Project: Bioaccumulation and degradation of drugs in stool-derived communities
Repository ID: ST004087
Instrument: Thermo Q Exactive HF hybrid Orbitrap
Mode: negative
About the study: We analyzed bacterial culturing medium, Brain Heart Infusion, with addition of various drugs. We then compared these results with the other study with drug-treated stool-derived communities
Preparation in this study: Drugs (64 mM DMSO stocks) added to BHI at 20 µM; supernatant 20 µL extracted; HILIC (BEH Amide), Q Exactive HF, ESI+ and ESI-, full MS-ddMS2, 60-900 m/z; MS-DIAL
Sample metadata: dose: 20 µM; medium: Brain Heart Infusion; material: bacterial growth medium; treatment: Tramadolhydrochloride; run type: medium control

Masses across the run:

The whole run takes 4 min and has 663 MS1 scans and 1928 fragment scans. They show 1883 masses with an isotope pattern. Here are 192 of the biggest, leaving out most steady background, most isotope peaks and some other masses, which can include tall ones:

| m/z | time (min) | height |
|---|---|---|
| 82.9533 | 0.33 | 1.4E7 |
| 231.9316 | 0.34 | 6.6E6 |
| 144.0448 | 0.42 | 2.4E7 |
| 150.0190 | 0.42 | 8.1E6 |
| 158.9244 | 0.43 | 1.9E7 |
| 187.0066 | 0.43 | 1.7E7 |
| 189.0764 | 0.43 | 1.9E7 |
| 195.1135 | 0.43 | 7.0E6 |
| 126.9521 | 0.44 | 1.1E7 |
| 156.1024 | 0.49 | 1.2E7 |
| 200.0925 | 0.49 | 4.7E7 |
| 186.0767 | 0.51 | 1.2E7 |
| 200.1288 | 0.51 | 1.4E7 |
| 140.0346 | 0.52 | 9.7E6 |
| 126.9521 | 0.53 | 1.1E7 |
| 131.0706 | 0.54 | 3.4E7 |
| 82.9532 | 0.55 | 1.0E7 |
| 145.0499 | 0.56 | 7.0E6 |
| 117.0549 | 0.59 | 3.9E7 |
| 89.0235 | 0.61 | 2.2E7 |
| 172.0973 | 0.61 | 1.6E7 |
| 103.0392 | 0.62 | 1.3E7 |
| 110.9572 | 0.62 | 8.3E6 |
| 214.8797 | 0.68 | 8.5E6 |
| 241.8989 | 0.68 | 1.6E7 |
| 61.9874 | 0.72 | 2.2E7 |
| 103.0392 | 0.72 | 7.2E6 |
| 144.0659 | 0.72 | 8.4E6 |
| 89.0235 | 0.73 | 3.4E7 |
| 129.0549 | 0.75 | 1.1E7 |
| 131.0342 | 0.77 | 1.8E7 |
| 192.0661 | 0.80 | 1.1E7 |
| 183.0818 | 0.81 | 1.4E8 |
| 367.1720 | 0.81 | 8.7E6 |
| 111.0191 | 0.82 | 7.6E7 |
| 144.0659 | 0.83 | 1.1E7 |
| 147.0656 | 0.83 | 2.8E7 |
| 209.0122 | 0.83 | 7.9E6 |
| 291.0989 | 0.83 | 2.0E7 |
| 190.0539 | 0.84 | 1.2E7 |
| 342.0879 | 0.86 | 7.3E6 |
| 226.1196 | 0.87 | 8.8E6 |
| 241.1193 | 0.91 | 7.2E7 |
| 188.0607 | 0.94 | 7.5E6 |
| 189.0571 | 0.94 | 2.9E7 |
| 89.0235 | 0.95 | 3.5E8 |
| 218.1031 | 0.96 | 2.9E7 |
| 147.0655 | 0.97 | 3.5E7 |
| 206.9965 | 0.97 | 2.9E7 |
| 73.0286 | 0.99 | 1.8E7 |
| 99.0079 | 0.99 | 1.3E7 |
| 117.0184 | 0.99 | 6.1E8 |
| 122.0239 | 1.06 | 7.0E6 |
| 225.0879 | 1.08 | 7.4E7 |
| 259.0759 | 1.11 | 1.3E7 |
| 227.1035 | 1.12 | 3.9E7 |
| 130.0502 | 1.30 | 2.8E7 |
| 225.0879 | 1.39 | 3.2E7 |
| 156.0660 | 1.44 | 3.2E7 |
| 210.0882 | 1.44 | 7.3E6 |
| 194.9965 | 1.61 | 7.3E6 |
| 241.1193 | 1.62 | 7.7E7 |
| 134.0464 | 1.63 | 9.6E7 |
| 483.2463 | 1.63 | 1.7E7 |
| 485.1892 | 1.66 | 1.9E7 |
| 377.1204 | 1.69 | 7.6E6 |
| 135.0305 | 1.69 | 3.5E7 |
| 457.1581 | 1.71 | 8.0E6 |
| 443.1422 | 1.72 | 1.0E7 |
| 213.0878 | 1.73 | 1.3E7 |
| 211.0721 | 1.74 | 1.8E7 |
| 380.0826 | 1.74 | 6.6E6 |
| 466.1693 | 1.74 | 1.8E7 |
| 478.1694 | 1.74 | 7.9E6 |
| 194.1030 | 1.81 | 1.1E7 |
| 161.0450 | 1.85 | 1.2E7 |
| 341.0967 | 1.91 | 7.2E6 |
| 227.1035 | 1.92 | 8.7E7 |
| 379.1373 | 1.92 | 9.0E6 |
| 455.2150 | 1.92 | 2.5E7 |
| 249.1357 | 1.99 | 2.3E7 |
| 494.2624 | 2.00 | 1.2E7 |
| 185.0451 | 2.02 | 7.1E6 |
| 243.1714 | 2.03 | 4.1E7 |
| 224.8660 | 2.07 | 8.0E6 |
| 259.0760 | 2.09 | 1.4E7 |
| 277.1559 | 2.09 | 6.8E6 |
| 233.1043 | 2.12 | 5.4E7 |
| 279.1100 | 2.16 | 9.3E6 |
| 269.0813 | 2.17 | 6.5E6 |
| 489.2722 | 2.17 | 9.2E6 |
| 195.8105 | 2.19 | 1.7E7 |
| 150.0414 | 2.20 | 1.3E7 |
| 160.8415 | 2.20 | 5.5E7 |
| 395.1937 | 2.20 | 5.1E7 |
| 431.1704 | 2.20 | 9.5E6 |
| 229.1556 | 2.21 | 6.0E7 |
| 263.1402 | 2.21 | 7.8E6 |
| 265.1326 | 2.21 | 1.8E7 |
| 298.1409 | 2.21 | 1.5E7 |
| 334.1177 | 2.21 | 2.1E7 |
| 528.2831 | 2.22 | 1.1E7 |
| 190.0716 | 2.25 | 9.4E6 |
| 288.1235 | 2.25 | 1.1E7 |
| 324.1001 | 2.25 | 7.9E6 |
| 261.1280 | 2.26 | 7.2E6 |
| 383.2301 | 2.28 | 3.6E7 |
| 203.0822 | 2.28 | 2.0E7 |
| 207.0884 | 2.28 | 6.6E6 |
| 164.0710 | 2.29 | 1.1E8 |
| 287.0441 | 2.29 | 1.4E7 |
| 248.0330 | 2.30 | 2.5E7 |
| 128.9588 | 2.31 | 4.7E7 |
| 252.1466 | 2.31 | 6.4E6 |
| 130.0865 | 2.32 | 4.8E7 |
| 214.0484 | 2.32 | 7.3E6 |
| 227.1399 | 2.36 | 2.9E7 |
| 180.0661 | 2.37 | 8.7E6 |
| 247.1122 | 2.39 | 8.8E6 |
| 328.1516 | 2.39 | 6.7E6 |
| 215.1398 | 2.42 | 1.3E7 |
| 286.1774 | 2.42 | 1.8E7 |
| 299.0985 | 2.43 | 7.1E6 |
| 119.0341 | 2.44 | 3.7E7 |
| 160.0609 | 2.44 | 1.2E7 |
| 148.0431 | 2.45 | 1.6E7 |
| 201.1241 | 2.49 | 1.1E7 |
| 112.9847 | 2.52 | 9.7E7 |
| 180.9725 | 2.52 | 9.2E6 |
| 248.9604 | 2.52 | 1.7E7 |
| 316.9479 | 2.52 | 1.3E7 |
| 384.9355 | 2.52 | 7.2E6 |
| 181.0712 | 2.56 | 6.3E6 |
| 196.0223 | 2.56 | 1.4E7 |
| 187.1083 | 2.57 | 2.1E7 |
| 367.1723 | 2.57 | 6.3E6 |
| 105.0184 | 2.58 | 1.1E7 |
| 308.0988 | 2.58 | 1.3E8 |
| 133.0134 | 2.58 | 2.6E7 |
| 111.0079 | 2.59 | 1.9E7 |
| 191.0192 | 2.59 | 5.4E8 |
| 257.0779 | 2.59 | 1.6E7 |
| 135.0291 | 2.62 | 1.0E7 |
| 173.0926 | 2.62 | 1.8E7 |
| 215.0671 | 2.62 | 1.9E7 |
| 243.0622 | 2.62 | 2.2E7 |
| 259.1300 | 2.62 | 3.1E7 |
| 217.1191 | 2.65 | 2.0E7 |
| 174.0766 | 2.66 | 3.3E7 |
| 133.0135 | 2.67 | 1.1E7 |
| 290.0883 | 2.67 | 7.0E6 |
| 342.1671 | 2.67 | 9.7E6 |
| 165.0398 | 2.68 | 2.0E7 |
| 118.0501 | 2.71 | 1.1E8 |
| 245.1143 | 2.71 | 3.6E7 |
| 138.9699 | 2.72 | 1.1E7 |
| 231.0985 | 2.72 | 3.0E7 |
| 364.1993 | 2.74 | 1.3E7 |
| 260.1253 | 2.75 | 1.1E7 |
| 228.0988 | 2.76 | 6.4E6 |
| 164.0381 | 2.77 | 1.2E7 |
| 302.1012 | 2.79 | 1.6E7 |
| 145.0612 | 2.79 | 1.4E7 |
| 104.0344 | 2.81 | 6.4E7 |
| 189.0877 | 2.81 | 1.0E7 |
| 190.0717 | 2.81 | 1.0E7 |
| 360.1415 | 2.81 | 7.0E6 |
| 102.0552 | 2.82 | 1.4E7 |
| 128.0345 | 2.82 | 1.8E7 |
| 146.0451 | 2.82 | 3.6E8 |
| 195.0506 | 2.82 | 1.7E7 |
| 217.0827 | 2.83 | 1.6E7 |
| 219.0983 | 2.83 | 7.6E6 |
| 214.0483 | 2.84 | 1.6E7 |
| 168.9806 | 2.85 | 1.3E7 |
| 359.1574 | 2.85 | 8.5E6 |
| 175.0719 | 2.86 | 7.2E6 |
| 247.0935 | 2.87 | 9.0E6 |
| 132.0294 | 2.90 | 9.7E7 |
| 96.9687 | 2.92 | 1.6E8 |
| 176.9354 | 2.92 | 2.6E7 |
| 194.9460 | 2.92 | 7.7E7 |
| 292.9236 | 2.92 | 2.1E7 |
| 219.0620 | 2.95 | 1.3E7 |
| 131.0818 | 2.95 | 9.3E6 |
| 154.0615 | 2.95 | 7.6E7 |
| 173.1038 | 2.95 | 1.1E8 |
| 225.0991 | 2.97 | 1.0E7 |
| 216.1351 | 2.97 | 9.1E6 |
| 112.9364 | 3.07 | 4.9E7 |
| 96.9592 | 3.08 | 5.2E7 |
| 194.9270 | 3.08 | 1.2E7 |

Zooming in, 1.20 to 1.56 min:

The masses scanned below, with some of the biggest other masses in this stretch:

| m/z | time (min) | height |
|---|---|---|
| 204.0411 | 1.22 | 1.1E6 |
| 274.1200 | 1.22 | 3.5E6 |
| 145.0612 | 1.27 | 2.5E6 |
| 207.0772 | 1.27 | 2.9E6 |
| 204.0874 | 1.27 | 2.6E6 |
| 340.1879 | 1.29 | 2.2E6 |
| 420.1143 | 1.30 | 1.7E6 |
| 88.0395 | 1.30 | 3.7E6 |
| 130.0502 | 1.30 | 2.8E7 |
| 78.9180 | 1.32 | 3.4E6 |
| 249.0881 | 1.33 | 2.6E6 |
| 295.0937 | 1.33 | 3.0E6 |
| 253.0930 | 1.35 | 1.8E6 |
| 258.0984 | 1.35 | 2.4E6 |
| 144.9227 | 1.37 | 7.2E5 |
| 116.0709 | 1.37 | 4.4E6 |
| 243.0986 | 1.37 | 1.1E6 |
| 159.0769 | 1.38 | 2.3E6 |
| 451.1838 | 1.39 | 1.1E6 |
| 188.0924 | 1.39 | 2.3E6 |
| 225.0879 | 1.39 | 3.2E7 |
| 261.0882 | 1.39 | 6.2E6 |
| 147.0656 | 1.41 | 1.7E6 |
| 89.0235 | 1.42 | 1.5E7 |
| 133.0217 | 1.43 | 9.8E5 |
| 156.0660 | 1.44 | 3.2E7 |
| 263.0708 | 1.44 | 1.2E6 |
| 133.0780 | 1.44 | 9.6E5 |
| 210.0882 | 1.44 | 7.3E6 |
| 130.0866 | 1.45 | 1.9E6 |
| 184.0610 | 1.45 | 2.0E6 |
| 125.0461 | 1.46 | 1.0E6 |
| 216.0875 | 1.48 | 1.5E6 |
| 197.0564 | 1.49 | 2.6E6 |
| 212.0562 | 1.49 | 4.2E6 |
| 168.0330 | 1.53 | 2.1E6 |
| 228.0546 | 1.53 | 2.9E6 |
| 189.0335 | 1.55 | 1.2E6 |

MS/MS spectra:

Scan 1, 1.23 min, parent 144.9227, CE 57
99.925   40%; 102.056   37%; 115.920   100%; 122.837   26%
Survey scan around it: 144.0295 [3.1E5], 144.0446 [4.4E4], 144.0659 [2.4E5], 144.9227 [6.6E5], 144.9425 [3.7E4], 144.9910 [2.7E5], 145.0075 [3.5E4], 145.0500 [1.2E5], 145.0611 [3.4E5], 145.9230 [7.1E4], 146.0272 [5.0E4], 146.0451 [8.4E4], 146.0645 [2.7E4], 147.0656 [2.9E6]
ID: Likely inorganic or metal-containing ion. A better scan would help confirm this. The spectrum may be mixed.

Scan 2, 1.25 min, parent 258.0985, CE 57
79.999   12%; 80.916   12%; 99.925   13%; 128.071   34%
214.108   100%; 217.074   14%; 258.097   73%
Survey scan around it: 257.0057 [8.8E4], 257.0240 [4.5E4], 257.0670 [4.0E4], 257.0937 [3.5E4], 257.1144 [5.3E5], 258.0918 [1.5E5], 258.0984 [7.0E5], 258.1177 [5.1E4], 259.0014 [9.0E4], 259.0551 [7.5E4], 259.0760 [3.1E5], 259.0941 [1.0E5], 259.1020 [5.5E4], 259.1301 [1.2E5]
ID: Best ion formula, uncertain: C11H16NO6-. A better scan would help confirm this.
Peaks: 128.071: C6H10NO2- | 214.108: C10H16NO4- (loss of CO2) | 258.097: C11H16NO6- (precursor)

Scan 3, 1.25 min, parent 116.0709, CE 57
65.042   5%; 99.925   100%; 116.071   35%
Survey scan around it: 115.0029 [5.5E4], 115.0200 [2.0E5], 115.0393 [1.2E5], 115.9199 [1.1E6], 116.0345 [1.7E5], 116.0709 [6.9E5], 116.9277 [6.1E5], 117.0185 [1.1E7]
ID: Ion formula C5H10NO2-; adduct and structure open. A better scan would help confirm this. The spectrum may be mixed.

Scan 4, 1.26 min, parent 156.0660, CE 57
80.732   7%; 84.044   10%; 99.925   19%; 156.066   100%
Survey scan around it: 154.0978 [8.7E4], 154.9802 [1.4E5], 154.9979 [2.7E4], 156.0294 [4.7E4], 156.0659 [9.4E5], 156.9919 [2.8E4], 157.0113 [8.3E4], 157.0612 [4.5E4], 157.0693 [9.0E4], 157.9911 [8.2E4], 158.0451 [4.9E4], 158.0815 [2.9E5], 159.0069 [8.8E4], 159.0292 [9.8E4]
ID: Best ion formula, uncertain: C7H10NO3-.

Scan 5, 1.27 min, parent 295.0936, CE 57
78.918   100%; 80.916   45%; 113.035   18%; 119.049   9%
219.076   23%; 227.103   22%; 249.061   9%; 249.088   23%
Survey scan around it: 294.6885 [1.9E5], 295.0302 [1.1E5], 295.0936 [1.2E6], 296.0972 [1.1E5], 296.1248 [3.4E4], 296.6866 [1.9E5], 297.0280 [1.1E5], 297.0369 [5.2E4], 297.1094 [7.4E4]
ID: Best ion formula, uncertain: C13H15N2O6-.

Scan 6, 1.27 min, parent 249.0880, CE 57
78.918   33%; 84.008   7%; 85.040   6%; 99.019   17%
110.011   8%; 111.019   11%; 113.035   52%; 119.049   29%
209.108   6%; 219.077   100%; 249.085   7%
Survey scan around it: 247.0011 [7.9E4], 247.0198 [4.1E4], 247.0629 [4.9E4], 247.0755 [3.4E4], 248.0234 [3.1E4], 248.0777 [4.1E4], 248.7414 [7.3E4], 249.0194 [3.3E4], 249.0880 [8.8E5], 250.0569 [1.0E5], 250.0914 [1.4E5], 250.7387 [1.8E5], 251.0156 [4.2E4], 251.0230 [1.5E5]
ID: Appears at about the same time as scan 5, whose fragments include this mass, so it may be a piece broken off in the ion source. Without that clue: [M-H]- of C12H14N2O4; probably Cyclo-(D-seryl-tyrosyl), O=C1NC(Cc2ccc(O)cc2)C(=O)NC1CO or a near isomer. Class: Carboxylic acids and derivatives.
Peaks: 84.008: C3H2NO2- | 85.040: C3H5N2O- | 99.019: C3H3N2O2- | 111.019: C4H3N2O2- | 113.035: C4H5N2O2- | 119.049: C8H7O- | 219.077: C11H11N2O3- (loss of CH2O) | 249.085: C12H13N2O4- (precursor)

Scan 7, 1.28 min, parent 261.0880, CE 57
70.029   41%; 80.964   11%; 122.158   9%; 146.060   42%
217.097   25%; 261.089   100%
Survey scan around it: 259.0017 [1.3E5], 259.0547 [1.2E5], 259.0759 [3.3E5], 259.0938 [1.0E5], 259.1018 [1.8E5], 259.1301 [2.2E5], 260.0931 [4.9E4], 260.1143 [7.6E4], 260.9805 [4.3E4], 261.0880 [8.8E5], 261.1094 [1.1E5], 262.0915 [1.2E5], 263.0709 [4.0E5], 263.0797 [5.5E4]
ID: Tentatively O=C(O)CC1NC(=O)C(Cc2ccccc2)NC1=O or a related isomer (C13H14N2O4, [M-H]-). Class: Carboxylic acids and derivatives.
Peaks: 70.029: C3H4NO- | 146.060: C9H8NO- | 217.097: C12H13N2O2- (loss of CO2) | 261.089: C13H13N2O4- (precursor)

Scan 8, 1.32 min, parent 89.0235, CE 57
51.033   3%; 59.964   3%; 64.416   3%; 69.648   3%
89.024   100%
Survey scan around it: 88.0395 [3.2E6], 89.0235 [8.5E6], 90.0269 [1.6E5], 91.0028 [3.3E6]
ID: Ion formula C3H5O3-; adduct and structure open. A better scan would help confirm this.

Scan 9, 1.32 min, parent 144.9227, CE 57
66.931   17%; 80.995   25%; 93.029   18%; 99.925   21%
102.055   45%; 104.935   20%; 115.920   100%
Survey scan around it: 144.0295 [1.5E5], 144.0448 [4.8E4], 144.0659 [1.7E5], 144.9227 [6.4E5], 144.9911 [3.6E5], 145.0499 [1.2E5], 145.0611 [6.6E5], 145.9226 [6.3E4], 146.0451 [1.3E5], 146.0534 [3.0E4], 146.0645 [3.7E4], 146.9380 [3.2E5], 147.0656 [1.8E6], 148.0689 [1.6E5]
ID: Likely inorganic or metal-containing ion. A better scan would help confirm this. The spectrum may be mixed.

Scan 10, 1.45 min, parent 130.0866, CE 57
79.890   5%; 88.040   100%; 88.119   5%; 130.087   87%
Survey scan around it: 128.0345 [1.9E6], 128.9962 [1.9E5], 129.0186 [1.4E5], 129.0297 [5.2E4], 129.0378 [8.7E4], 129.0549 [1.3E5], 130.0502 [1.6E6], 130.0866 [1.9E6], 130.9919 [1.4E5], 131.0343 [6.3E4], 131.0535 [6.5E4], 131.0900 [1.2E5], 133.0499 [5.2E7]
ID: Ion C6H12NO2-, likely [M-H]- of C6H13NO2; structure open.
Peaks: 88.040: C3H6NO2- (loss of C3H6) | 130.087: C6H12NO2- (precursor)

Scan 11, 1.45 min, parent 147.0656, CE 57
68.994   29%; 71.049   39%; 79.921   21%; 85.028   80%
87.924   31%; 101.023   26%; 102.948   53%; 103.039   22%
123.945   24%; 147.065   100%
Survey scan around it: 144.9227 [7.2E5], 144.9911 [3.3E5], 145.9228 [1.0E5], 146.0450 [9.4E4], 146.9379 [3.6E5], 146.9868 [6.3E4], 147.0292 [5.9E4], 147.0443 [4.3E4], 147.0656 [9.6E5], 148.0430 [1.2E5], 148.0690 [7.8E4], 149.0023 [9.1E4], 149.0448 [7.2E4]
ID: Best ion formula, uncertain: C6H11O4-.
Peaks: 71.049: C4H7O- (loss of C2H4O3) | 85.028: C4H5O2- (loss of C2H6O2) | 101.023: C4H5O3- (loss of C2H6O) | 103.039: C4H7O3- (loss of C2H4O) | 147.065: C6H11O4- (precursor)

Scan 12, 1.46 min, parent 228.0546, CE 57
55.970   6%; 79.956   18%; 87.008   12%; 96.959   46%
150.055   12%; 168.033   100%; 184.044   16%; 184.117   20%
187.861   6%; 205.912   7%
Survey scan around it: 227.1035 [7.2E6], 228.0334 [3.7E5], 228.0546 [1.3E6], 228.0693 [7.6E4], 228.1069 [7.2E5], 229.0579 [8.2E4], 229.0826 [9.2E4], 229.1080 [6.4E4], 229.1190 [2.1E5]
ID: Ion C6H14NO6S-, likely [M+CH3COO]- of C4H11NO4S; structure open. Class: Organic sulfuric acids and derivatives.
Possible structures for C4H11NO4S [M+CH3COO]- (probability): [2-(dimethylamino)ethoxy]sulfonic acid, CN(C)CCOS(=O)(=O)O (0.10) | (2-amino-2-methylpropyl) hydrogen sulfate, CC(C)(N)COS(=O)(=O)O (0.04) | 2-(ethylamino)ethyl hydrogen sulfate, CCNCCOS(=O)(=O)O (0.03) | none of these (0.83)
Peaks: 87.008: C3H3O3- | 96.959: HO4S- | 168.033: C4H10NO4S- (loss of C2H4O2)

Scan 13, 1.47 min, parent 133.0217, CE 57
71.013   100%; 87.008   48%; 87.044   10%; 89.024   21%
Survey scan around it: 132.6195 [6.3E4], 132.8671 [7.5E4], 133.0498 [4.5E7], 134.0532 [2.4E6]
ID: Unassigned. The spectrum may be mixed.

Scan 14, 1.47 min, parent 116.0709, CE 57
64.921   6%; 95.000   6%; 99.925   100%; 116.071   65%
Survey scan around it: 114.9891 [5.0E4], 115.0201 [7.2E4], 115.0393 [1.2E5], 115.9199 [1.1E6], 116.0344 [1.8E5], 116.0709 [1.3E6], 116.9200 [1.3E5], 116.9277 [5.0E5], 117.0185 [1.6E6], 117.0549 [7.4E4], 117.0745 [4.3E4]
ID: Best ion formula, uncertain: C5H10NO2-. The spectrum may be mixed.

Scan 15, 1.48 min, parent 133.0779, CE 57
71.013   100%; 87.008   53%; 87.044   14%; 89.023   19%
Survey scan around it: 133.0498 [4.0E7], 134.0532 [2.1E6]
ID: No annotation. The spectrum may be mixed.

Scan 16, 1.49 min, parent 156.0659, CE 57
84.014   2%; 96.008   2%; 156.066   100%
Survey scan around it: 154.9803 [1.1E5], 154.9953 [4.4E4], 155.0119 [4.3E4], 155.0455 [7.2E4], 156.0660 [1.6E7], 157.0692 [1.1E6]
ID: Ion C7H10NO3-, likely [M-H]- of C7H11NO3; structure open.
Peaks: 96.008: C4H2NO2- (loss of C3H8O) | 156.066: C7H10NO3- (precursor)

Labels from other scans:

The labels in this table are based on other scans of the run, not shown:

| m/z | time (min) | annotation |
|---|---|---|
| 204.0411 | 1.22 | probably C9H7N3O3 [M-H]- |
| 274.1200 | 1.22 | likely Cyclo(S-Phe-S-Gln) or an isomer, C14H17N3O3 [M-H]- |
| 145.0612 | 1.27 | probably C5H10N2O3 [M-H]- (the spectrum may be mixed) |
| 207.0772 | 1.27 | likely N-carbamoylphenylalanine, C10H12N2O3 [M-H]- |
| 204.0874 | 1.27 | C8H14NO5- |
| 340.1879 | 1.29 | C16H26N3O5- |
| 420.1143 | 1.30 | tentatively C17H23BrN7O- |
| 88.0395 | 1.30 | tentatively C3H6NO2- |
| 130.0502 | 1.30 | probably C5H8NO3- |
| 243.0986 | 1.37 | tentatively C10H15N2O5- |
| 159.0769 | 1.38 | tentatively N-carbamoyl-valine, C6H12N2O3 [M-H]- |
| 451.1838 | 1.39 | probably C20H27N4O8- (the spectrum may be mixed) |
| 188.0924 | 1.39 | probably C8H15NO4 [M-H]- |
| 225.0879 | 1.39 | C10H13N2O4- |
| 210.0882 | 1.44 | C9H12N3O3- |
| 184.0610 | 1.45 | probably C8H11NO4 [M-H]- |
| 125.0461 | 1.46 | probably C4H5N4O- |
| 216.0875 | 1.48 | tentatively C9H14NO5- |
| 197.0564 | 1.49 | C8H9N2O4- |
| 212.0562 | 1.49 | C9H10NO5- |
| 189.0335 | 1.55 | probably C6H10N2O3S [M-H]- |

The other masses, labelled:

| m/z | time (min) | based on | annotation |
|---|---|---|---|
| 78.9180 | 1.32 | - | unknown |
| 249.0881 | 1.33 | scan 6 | likely Cyclo-(D-seryl-tyrosyl) or an isomer, C12H14N2O4 [M-H]- |
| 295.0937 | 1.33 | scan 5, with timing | probably [M+HCOO]- of the molecule that gives 249.0881 (likely Cyclo-(D-seryl-tyrosyl) or an isomer) |
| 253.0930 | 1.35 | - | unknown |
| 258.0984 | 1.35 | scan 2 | tentatively C11H16NO6- |
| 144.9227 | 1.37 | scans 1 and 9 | probably an inorganic or metal-containing ion |
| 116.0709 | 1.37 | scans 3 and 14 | probably C5H10NO2- (the spectrum may be mixed) |
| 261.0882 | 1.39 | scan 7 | tentatively O=C(O)CC1NC(=O)C(Cc2ccccc2)NC1=O or an isomer, C13H14N2O4 [M-H]- |
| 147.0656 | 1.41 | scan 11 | tentatively C6H11O4- |
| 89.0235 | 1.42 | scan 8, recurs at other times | probably C3H5O3- (perhaps background, or a peak's tail) |
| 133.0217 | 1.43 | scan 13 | unknown |
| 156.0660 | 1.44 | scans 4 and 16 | probably C7H11NO3 [M-H]- |
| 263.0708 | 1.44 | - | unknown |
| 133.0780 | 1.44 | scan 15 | unknown |
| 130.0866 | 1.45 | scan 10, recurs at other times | probably C6H13NO2 [M-H]- (perhaps background, or a peak's tail) |
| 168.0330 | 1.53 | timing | probably [M-H]- of the molecule that gives 228.0546 (C4H11NO4S) |
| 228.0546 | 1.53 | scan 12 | probably C4H11NO4S [M+CH3COO]- |

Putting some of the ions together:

- At 1.33 min, 2 masses probably come from one molecule, likely Cyclo-(D-seryl-tyrosyl) or an isomer (C12H14N2O4): 249.0881 [M-H]- and 295.0937 [M+HCOO]-.
- At 1.53 min, 2 masses probably come from one molecule, C4H11NO4S: 228.0546 [M+CH3COO]- and 168.0330 [M-H]-.